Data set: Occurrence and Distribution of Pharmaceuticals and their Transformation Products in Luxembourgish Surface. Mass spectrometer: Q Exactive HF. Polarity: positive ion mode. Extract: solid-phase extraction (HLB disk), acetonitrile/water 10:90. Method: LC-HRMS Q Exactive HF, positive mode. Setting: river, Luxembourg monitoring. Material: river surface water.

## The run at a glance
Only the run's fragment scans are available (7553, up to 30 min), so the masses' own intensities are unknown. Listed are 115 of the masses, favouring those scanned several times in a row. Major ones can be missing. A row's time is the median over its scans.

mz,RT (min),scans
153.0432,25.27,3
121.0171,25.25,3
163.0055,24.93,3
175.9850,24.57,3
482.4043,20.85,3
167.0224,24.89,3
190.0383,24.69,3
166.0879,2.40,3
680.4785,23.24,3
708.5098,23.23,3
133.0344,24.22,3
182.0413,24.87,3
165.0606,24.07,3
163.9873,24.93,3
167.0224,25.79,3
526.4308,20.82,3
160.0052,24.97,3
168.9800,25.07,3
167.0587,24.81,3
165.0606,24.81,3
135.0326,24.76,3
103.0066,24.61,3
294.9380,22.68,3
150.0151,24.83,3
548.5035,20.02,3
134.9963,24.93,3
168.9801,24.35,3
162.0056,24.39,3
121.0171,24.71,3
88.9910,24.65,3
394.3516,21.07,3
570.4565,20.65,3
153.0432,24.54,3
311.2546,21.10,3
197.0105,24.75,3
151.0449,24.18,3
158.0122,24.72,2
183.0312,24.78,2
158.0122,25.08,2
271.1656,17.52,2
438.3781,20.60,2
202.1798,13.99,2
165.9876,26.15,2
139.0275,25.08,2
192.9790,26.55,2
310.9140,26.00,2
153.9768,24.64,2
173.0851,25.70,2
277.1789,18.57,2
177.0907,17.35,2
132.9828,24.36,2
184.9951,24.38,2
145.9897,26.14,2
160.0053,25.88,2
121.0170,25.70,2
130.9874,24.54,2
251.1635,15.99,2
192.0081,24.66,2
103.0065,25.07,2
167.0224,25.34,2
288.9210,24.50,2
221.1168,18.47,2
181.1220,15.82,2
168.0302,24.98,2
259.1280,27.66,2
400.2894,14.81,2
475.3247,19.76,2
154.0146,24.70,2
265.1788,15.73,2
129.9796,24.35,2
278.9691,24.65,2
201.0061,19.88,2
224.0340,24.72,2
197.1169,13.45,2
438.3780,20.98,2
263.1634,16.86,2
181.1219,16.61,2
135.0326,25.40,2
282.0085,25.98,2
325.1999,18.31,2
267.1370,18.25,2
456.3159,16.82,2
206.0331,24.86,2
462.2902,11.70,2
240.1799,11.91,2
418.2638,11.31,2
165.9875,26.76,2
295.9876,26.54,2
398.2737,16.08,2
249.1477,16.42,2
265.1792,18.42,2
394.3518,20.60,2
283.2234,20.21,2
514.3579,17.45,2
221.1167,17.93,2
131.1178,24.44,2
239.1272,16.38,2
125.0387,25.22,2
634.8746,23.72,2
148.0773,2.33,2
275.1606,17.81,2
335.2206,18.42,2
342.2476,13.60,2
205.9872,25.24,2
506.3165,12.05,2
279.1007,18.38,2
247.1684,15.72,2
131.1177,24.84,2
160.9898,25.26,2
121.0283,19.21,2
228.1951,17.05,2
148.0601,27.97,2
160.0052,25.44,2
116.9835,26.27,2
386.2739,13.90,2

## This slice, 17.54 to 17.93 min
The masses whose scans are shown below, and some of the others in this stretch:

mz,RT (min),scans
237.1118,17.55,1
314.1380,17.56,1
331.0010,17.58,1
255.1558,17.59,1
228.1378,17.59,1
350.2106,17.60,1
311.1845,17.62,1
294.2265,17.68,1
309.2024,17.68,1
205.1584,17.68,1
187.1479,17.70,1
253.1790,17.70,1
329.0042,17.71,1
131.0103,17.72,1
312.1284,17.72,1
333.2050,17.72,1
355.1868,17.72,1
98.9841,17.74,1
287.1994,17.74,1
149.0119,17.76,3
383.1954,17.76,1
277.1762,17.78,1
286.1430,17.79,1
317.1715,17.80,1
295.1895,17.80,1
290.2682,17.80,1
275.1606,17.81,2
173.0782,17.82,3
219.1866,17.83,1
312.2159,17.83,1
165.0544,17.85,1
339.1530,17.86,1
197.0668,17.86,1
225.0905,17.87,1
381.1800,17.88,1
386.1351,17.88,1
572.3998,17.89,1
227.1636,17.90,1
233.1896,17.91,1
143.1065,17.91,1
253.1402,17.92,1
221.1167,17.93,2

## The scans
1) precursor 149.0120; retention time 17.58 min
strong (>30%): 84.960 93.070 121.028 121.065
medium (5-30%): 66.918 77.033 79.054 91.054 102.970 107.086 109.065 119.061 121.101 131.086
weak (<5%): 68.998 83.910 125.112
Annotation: No confident match or formula.

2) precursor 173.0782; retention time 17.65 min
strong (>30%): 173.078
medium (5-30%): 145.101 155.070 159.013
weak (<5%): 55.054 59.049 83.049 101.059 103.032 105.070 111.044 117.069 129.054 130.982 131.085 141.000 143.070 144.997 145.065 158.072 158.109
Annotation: Best ion formula, uncertain: C6H14NaO4+. Another ion of the same compound would help confirm this.

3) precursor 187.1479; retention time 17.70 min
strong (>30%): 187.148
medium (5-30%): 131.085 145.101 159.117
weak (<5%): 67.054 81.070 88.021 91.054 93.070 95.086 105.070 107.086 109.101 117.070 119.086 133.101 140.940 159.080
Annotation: Ion formula C14H19+; adduct and structure open.
Fragment ions:
- 187.148 = precursor
- 159.117 = C12H15+ loss of C2H4
- 145.101 = C11H13+ loss of C3H6
- 133.101 = C10H13+ loss of C4H6
- 131.085 = C10H11+ loss of C4H8
- 119.086 = C9H11+ loss of C5H8
- 117.070 = C9H9+ loss of C5H10
- 109.101 = C8H13+ loss of C6H6
- 107.086 = C8H11+ loss of C6H8
- 105.070 = C8H9+ loss of C6H10
- 95.086 = C7H11+ loss of C7H8
- 93.070 = C7H9+ loss of C7H10
- 81.070 = C6H9+ loss of C8H10
- 67.054 = C5H7+ loss of C9H12

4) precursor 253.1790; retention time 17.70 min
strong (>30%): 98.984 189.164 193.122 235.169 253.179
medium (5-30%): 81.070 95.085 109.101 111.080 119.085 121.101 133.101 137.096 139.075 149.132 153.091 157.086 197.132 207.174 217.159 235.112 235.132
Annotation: Ion C15H25O3+, likely [M+H]+ of C15H24O3; structure open.
Fragment ions:
- 253.179 = precursor
- 235.169 = C15H23O2+ loss of H2O
- 217.159 = C15H21O+ loss of 2 H2O
- 207.174 = C14H23O+ loss of CH2O2
- 193.122 = C12H17O2+ loss of C3H8O
- 189.164 = C14H21+ loss of CH2O2 + H2O
- 157.086 = C8H13O3+ loss of C7H12
- 153.091 = C9H13O2+ loss of C6H12O
- 149.132 = C11H17+ loss of C4H8O3
- 139.075 = C8H11O2+ loss of C7H14O
- 137.096 = C9H13O+ loss of C6H12O2
- 133.101 = C10H13+ loss of C5H12O3
- 121.101 = C9H13+ loss of C6H12O3
- 119.085 = C9H11+ loss of C6H14O3
- 111.080 = C7H11O+ loss of C8H14O2
- 109.101 = C8H13+ loss of C7H12O3
- 95.085 = C7H11+ loss of C8H14O3
- 81.070 = C6H9+ loss of C9H16O3

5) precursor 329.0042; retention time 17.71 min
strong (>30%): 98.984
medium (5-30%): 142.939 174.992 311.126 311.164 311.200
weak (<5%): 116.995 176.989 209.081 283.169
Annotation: Ion C10H14KN2O4S2+, likely [M+K]+ of C10H14N2O4S2; structure open. This scan alone may not settle the call.
Fragment ions:
- 176.989 = C6H6KN2S+ loss of C4H8O4S
- 142.939 = C3H4KS2+ loss of C7H10N2O4
- 98.984 = C2H4KO2+

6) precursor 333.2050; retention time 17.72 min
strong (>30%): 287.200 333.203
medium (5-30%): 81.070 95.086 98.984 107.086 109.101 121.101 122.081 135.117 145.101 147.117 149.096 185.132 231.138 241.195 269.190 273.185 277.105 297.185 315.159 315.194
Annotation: Ion formula C20H29O4+; adduct and structure open.
Fragment ions:
- 333.203 = precursor
- 315.194 = C20H27O3+ loss of H2O
- 297.185 = C20H25O2+ loss of 2 H2O
- 287.200 = C19H27O2+ loss of CH2O2
- 273.185 = C18H25O2+ loss of C2H4O2
- 269.190 = C19H25O+ loss of CH2O2 + H2O
- 241.195 = C18H25+ loss of C2H4O4
- 231.138 = C15H19O2+ loss of C5H10O2
- 185.132 = C14H17+ loss of C6H12O4
- 149.096 = C10H13O+ loss of C10H16O3
- 147.117 = C11H15+ loss of C9H14O4
- 145.101 = C11H13+ loss of C9H16O4
- 135.117 = C10H15+ loss of C10H14O4
- 121.101 = C9H13+
- 109.101 = C8H13+
- 107.086 = C8H11+
- 95.086 = C7H11+
- 81.070 = C6H9+

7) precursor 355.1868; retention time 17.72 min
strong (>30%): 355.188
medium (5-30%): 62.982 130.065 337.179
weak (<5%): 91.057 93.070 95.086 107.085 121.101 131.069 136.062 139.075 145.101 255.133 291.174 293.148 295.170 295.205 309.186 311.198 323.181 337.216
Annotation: Ion formula C20H28NaO4+; adduct and structure open. Another ion of the same compound would help confirm this.

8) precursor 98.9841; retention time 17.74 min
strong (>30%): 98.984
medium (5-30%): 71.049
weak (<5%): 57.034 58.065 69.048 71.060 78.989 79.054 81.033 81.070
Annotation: Unknown.

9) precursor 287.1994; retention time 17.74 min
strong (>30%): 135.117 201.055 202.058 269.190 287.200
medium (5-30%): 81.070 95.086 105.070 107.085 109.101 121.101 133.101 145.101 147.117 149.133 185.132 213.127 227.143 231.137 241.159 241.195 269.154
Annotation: Best ion formula, uncertain: C19H27O2+.
Fragment ions:
- 287.200 = precursor
- 269.190 = C19H25O+ loss of H2O
- 241.195 = C18H25+ loss of CH2O2
- 241.159 = C17H21O+ loss of C2H6O
- 231.137 = C15H19O2+ loss of C4H8
- 227.143 = C16H19O+ loss of C3H8O
- 213.127 = C15H17O+ loss of C4H10O
- 185.132 = C14H17+ loss of C5H10O2
- 149.133 = C11H17+ loss of C8H10O2
- 147.117 = C11H15+ loss of C8H12O2
- 145.101 = C11H13+ loss of C8H14O2
- 135.117 = C10H15+ loss of C9H12O2
- 133.101 = C10H13+ loss of C9H14O2
- 121.101 = C9H13+ loss of C10H14O2
- 109.101 = C8H13+ loss of C11H14O2
- 107.085 = C8H11+ loss of C11H16O2
- 105.070 = C8H9+ loss of C11H18O2
- 95.086 = C7H11+ loss of C12H16O2
- 81.070 = C6H9+

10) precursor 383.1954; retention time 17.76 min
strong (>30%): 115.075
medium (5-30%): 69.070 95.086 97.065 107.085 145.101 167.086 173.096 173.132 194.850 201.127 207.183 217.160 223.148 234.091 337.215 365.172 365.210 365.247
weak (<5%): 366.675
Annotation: Best ion formula, uncertain: C22H27N2O4+.
Fragment ions:
- 234.091 = C16H12NO+ loss of C6H15NO3
- 223.148 = C17H19+ loss of C5H8N2O4
- 217.160 = C15H21O+ loss of C7H6N2O3
- 201.127 = C14H17O+ loss of C8H10N2O3
- 173.132 = C13H17+
- 173.096 = C12H13O+
- 167.086 = C13H11+
- 145.101 = C11H13+
- 115.075 = C6H11O2+
- 107.085 = C8H11+
- 97.065 = C6H9O+
- 95.086 = C7H11+
- 69.070 = C5H9+
Possible structures for C22H23NO4 [M+NH4]+ (probability):
- N#CC(C(=O)OCCCCCC(=O)O)C(c1ccccc1)c1ccccc1 (in silico), p=0.12
- something else, p=0.88

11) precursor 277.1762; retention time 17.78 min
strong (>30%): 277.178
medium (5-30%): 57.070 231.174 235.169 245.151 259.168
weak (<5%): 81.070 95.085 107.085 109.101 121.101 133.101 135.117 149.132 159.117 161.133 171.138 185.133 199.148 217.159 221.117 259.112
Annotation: Best ion formula, uncertain: C15H26NaO3+.
Fragment ions:
- 277.178 = precursor
- 259.168 = C15H24NaO2+ loss of H2O
- 245.151 = C14H22NaO2+ loss of CH4O
- 235.169 = C15H23O2+
- 217.159 = C15H21O+
- 199.148 = C15H19+
- 185.133 = C14H17+
- 171.138 = C10H19O2+ loss of C5H7NaO
- 161.133 = C12H17+
- 159.117 = C12H15+
- 149.132 = C11H17+ loss of C4H9NaO3
- 135.117 = C10H15+ loss of C5H11NaO3
- 133.101 = C10H13+
- 121.101 = C9H13+ loss of C6H13NaO3
- 109.101 = C8H13+ loss of C7H13NaO3
- 107.085 = C8H11+ loss of C7H15NaO3
- 95.085 = C7H11+ loss of C8H15NaO3
- 81.070 = C6H9+ loss of C9H17NaO3
- 57.070 = C4H9+

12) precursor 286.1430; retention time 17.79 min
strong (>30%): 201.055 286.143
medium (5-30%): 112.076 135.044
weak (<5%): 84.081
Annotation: Putatively Piperine (C17H19NO3, [M+H]+): O=C(C=CC=Cc1ccc2c(c1)OCO2)N1CCCCC1.
Fragment ions:
- 286.143 = precursor
- 201.055 = C12H9O3+ loss of C5H11N
- 135.044 = C8H7O2+ loss of C9H13NO
- 112.076 = C6H10NO+ loss of C11H10O2
- 84.081 = C5H10N+ tetrahydropyridinium (piperidine type)

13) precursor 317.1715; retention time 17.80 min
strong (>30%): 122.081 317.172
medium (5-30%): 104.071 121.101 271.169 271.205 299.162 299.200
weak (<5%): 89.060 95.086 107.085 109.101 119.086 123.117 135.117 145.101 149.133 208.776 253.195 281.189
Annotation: Best ion formula, uncertain: C17H26NaO4+. This scan alone may not settle the call.

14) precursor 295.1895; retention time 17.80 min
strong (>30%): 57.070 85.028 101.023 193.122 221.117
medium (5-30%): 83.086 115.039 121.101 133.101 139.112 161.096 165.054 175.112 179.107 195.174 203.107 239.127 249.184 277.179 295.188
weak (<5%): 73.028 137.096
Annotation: Ion C17H27O4+, likely [M+H]+ of C17H26O4; structure open.
Fragment ions:
- 295.188 = precursor
- 277.179 = C17H25O3+ loss of H2O
- 249.184 = C16H25O2+ loss of CH2O2
- 239.127 = C13H19O4+ loss of C4H8
- 221.117 = C13H17O3+ loss of C4H10O
- 195.174 = C13H23O+ loss of C4H4O3
- 193.122 = C12H17O2+ loss of C5H10O2
- 179.107 = C11H15O2+ loss of C6H12O2
- 175.112 = C12H15O+ loss of C5H12O3
- 165.054 = C9H9O3+ loss of C8H18O
- 161.096 = C11H13O+ loss of C6H14O3
- 139.112 = C9H15O+ loss of C8H12O3
- 133.101 = C10H13+ loss of C7H14O4
- 121.101 = C9H13+ loss of C8H14O4
- 115.039 = C5H7O3+ loss of C12H20O
- 101.023 = C4H5O3+ loss of C13H22O
- 85.028 = C4H5O2+
- 83.086 = C6H11+
- 57.070 = C4H9+

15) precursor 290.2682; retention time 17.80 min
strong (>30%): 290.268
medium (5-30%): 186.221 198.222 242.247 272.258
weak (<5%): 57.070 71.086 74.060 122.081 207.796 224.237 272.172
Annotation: Tentatively 2-(dodecylamino)-2-(hydroxymethyl)propane-1,3-diol, CCCCCCCCCCCCNC(CO)(CO)CO or a related isomer (C16H35NO3, [M+H]+). Class: Organonitrogen compounds.
Fragment ions:
- 290.268 = precursor
- 272.258 = C16H34NO2+ loss of H2O
- 242.247 = C15H32NO+ loss of CH4O2
- 224.237 = C15H30N+
- 198.222 = C13H28N+ loss of C3H8O3
- 186.221 = C12H28N+ loss of C4H8O3
- 122.081 = C4H12NO3+ loss of C12H24
- 57.070 = C4H9+

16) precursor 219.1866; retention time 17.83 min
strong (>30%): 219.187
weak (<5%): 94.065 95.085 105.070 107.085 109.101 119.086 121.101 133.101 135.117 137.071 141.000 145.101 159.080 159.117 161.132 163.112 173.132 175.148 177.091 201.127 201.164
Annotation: Fragments with one fitting formula: 173.132 C13H17+, 161.132 C12H17+, 159.117 C12H15+, 145.101 C11H13+, 135.117 C10H15+, 133.101 C10H13+, 121.101 C9H13+, 119.086 C9H11+, 109.101 C8H13+, 107.085 C8H11+, 105.070 C8H9+, 95.085 C7H11+, 94.065 C6H8N+.

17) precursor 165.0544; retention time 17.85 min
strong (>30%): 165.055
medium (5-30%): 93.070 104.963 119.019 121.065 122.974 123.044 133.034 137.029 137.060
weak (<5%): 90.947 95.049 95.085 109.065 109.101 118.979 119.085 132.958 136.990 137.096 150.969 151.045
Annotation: Ion formula C9H9O3+; adduct and structure open. This scan alone may not settle the call.

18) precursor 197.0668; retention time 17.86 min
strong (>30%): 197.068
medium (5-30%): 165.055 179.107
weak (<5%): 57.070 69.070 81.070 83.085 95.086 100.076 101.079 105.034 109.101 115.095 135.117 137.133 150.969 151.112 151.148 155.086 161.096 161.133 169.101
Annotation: Fragments with one fitting formula: 81.070 C6H9+.

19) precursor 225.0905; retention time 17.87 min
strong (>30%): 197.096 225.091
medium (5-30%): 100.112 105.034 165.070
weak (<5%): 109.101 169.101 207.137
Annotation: Tentatively methyl 2-hydroxy-2,2-diphenylacetate, COC(=O)C(O)(c1ccccc1)c1ccccc1 (C15H14O3, [M+H-H2O]+).
Fragment ions:
- 225.091 = precursor
- 197.096 = C14H13O+ loss of CO
- 165.070 = C13H9+ loss of C2H4O2
- 105.034 = C7H5O+ loss of C8H8O
Possible structures for C15H14O3 [M+H-H2O]+ (probability):
- methyl 2-hydroxy-2,2-diphenylacetate, COC(=O)C(O)(c1ccccc1)c1ccccc1, p=0.66
- something else, p=0.34

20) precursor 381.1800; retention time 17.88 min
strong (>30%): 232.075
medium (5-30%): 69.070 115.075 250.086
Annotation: Ion C22H25N2O4+, likely [M+NH4]+ of C22H21NO4; structure open. Class: Benzene and substituted derivatives.
Fragment ions:
- 250.086 = C16H12NO2+ loss of C6H13NO2
- 232.075 = C16H10NO+ loss of C6H15NO3
- 115.075 = C6H11O2+
- 69.070 = C5H9+
Possible structures for C22H21NO4 [M+NH4]+ (probability):
- CCC(COC(=O)C(C#N)=C(c1ccccc1)c1ccccc1)CC(=O)O, p=0.35
- N#CC(C(=O)OCCCCCC(=O)O)=C(c1ccccc1)c1ccccc1 (in silico), p=0.13
- something else, p=0.52

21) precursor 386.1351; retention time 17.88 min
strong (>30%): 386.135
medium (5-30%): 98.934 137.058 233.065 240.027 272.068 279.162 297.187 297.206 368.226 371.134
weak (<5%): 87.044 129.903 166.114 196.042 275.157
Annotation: Appears at about the same time as scan 20, and together they fit one molecule, C22H21NO4, as [M+NH4]+ there and [M+Na]+ here. So this ion is probably C22H21NNaO4+.
Fragment ions:
- 386.135 = precursor
- 279.162 = C19H21NO+•
- 272.068 = C16H11NNaO2+ loss of C6H10O2
- 233.065 = C10H12NNaO4+•
- 137.058 = C6H10NaO2+
- 87.044 = C4H7O2+

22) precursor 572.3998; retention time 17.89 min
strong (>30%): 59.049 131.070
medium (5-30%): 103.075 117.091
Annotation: Ion C27H58NO11+, likely [M+NH4]+ of C27H54O11; structure open.
Fragment ions:
- 131.070 = C6H11O3+
- 117.091 = C6H13O2+
- 103.075 = C5H11O2+
- 59.049 = C3H7O+
Possible structures for C27H54O11 [M+NH4]+ (probability):
- CC(O)COC(C)COC(C)COC(C)COC(C)COC(C)COC(C)COC(C)COC(C)C(=O)O (in silico), p=0.10
- CC(O)COC(C)COC(C)COC(C)C(=O)OC(C)COC(C)COC(C)COC(C)COC(C)CO, p=0.08
- CC(O)COC(C)COC(C)COC(C)COC(C)COC(C)COC(C)COC(C)COCCC(=O)O, p=0.07
- something else, p=0.75

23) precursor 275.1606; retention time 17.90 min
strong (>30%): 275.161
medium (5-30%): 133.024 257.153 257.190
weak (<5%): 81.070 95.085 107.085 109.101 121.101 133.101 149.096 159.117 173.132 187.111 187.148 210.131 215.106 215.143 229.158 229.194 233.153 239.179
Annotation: Best ion formula, uncertain: C15H24NaO3+. Another ion of the same compound would help confirm this.
Fragment ions:
- 275.161 = precursor
- 233.153 = C15H21O2+
- 215.143 = C15H19O+
- 187.148 = C14H19+
- 187.111 = C13H15O+
- 173.132 = C13H17+
- 159.117 = C12H15+
- 149.096 = C10H13O+ loss of C5H11NaO2
- 133.101 = C10H13+ loss of C5H11NaO3
- 121.101 = C9H13+ loss of C6H11NaO3
- 109.101 = C8H13+ loss of C7H11NaO3
- 107.085 = C8H11+ loss of C7H13NaO3
- 95.085 = C7H11+ loss of C8H13NaO3
- 81.070 = C6H9+ loss of C9H15NaO3

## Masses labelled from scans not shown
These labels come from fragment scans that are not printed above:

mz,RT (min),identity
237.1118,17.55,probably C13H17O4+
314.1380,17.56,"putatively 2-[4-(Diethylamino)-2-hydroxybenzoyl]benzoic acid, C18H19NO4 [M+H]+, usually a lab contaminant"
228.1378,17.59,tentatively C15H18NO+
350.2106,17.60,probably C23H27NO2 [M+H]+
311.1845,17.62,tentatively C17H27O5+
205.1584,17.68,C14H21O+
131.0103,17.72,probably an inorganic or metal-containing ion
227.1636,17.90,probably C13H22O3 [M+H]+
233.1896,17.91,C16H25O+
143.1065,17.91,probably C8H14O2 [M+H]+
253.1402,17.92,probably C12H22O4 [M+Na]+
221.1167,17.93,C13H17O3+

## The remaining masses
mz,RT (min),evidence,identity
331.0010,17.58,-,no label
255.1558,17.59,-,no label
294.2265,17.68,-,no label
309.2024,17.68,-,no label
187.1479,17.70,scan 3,C14H19+
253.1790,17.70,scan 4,probably C15H24O3 [M+H]+
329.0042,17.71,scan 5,probably C10H14N2O4S2 [M+K]+
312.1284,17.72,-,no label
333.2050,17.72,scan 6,C20H29O4+
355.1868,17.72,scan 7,probably C20H28NaO4+
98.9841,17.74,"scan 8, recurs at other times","no label (perhaps background, or a peak's tail)"
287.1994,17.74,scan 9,tentatively C19H27O2+
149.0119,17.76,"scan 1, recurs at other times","no label (perhaps background, or a peak's tail)"
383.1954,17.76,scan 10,tentatively C22H27N2O4+
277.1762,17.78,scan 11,tentatively C15H26NaO3+
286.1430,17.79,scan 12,"putatively Piperine, C17H19NO3 [M+H]+"
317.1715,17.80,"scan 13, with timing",probably [M+Na]+ of the molecule that gives 295.1895 (C17H26O4)
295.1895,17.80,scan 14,probably C17H26O4 [M+H]+
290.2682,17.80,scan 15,"tentatively 2-(dodecylamino)-2-(hydroxymethyl)propane-1,3-diol or an isomer, C16H35NO3 [M+H]+, usually a lab contaminant"
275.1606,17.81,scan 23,tentatively C15H24NaO3+
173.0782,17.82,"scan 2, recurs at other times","tentatively C6H14NaO4+ (perhaps background, or a peak's tail)"
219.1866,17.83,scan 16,no label
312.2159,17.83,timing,probably [M+NH4]+ of the molecule that gives 295.1895 (C17H26O4)
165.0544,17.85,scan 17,probably C9H9O3+
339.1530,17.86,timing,probably [M+2Na-H]+ of the molecule that gives 295.1895 (C17H26O4)
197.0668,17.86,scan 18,no label
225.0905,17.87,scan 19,"tentatively methyl 2-hydroxy-2,2-diphenylacetate, C15H14O3 [M+H-H2O]+"
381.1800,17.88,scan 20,probably C22H21NO4 [M+NH4]+
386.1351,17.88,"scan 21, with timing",probably [M+Na]+ of the molecule that gives 381.1800 (C22H21NO4)
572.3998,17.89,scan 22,probably C27H54O11 [M+NH4]+

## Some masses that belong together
- At 17.80 min, 4 masses probably come from one molecule, C17H26O4: 295.1895 [M+H]+, 317.1715 [M+Na]+, 312.2159 [M+NH4]+ and 339.1530 [M+2Na-H]+.
- At 17.88 min, 2 masses probably come from one molecule, C22H21NO4: 381.1800 [M+NH4]+ and 386.1351 [M+Na]+.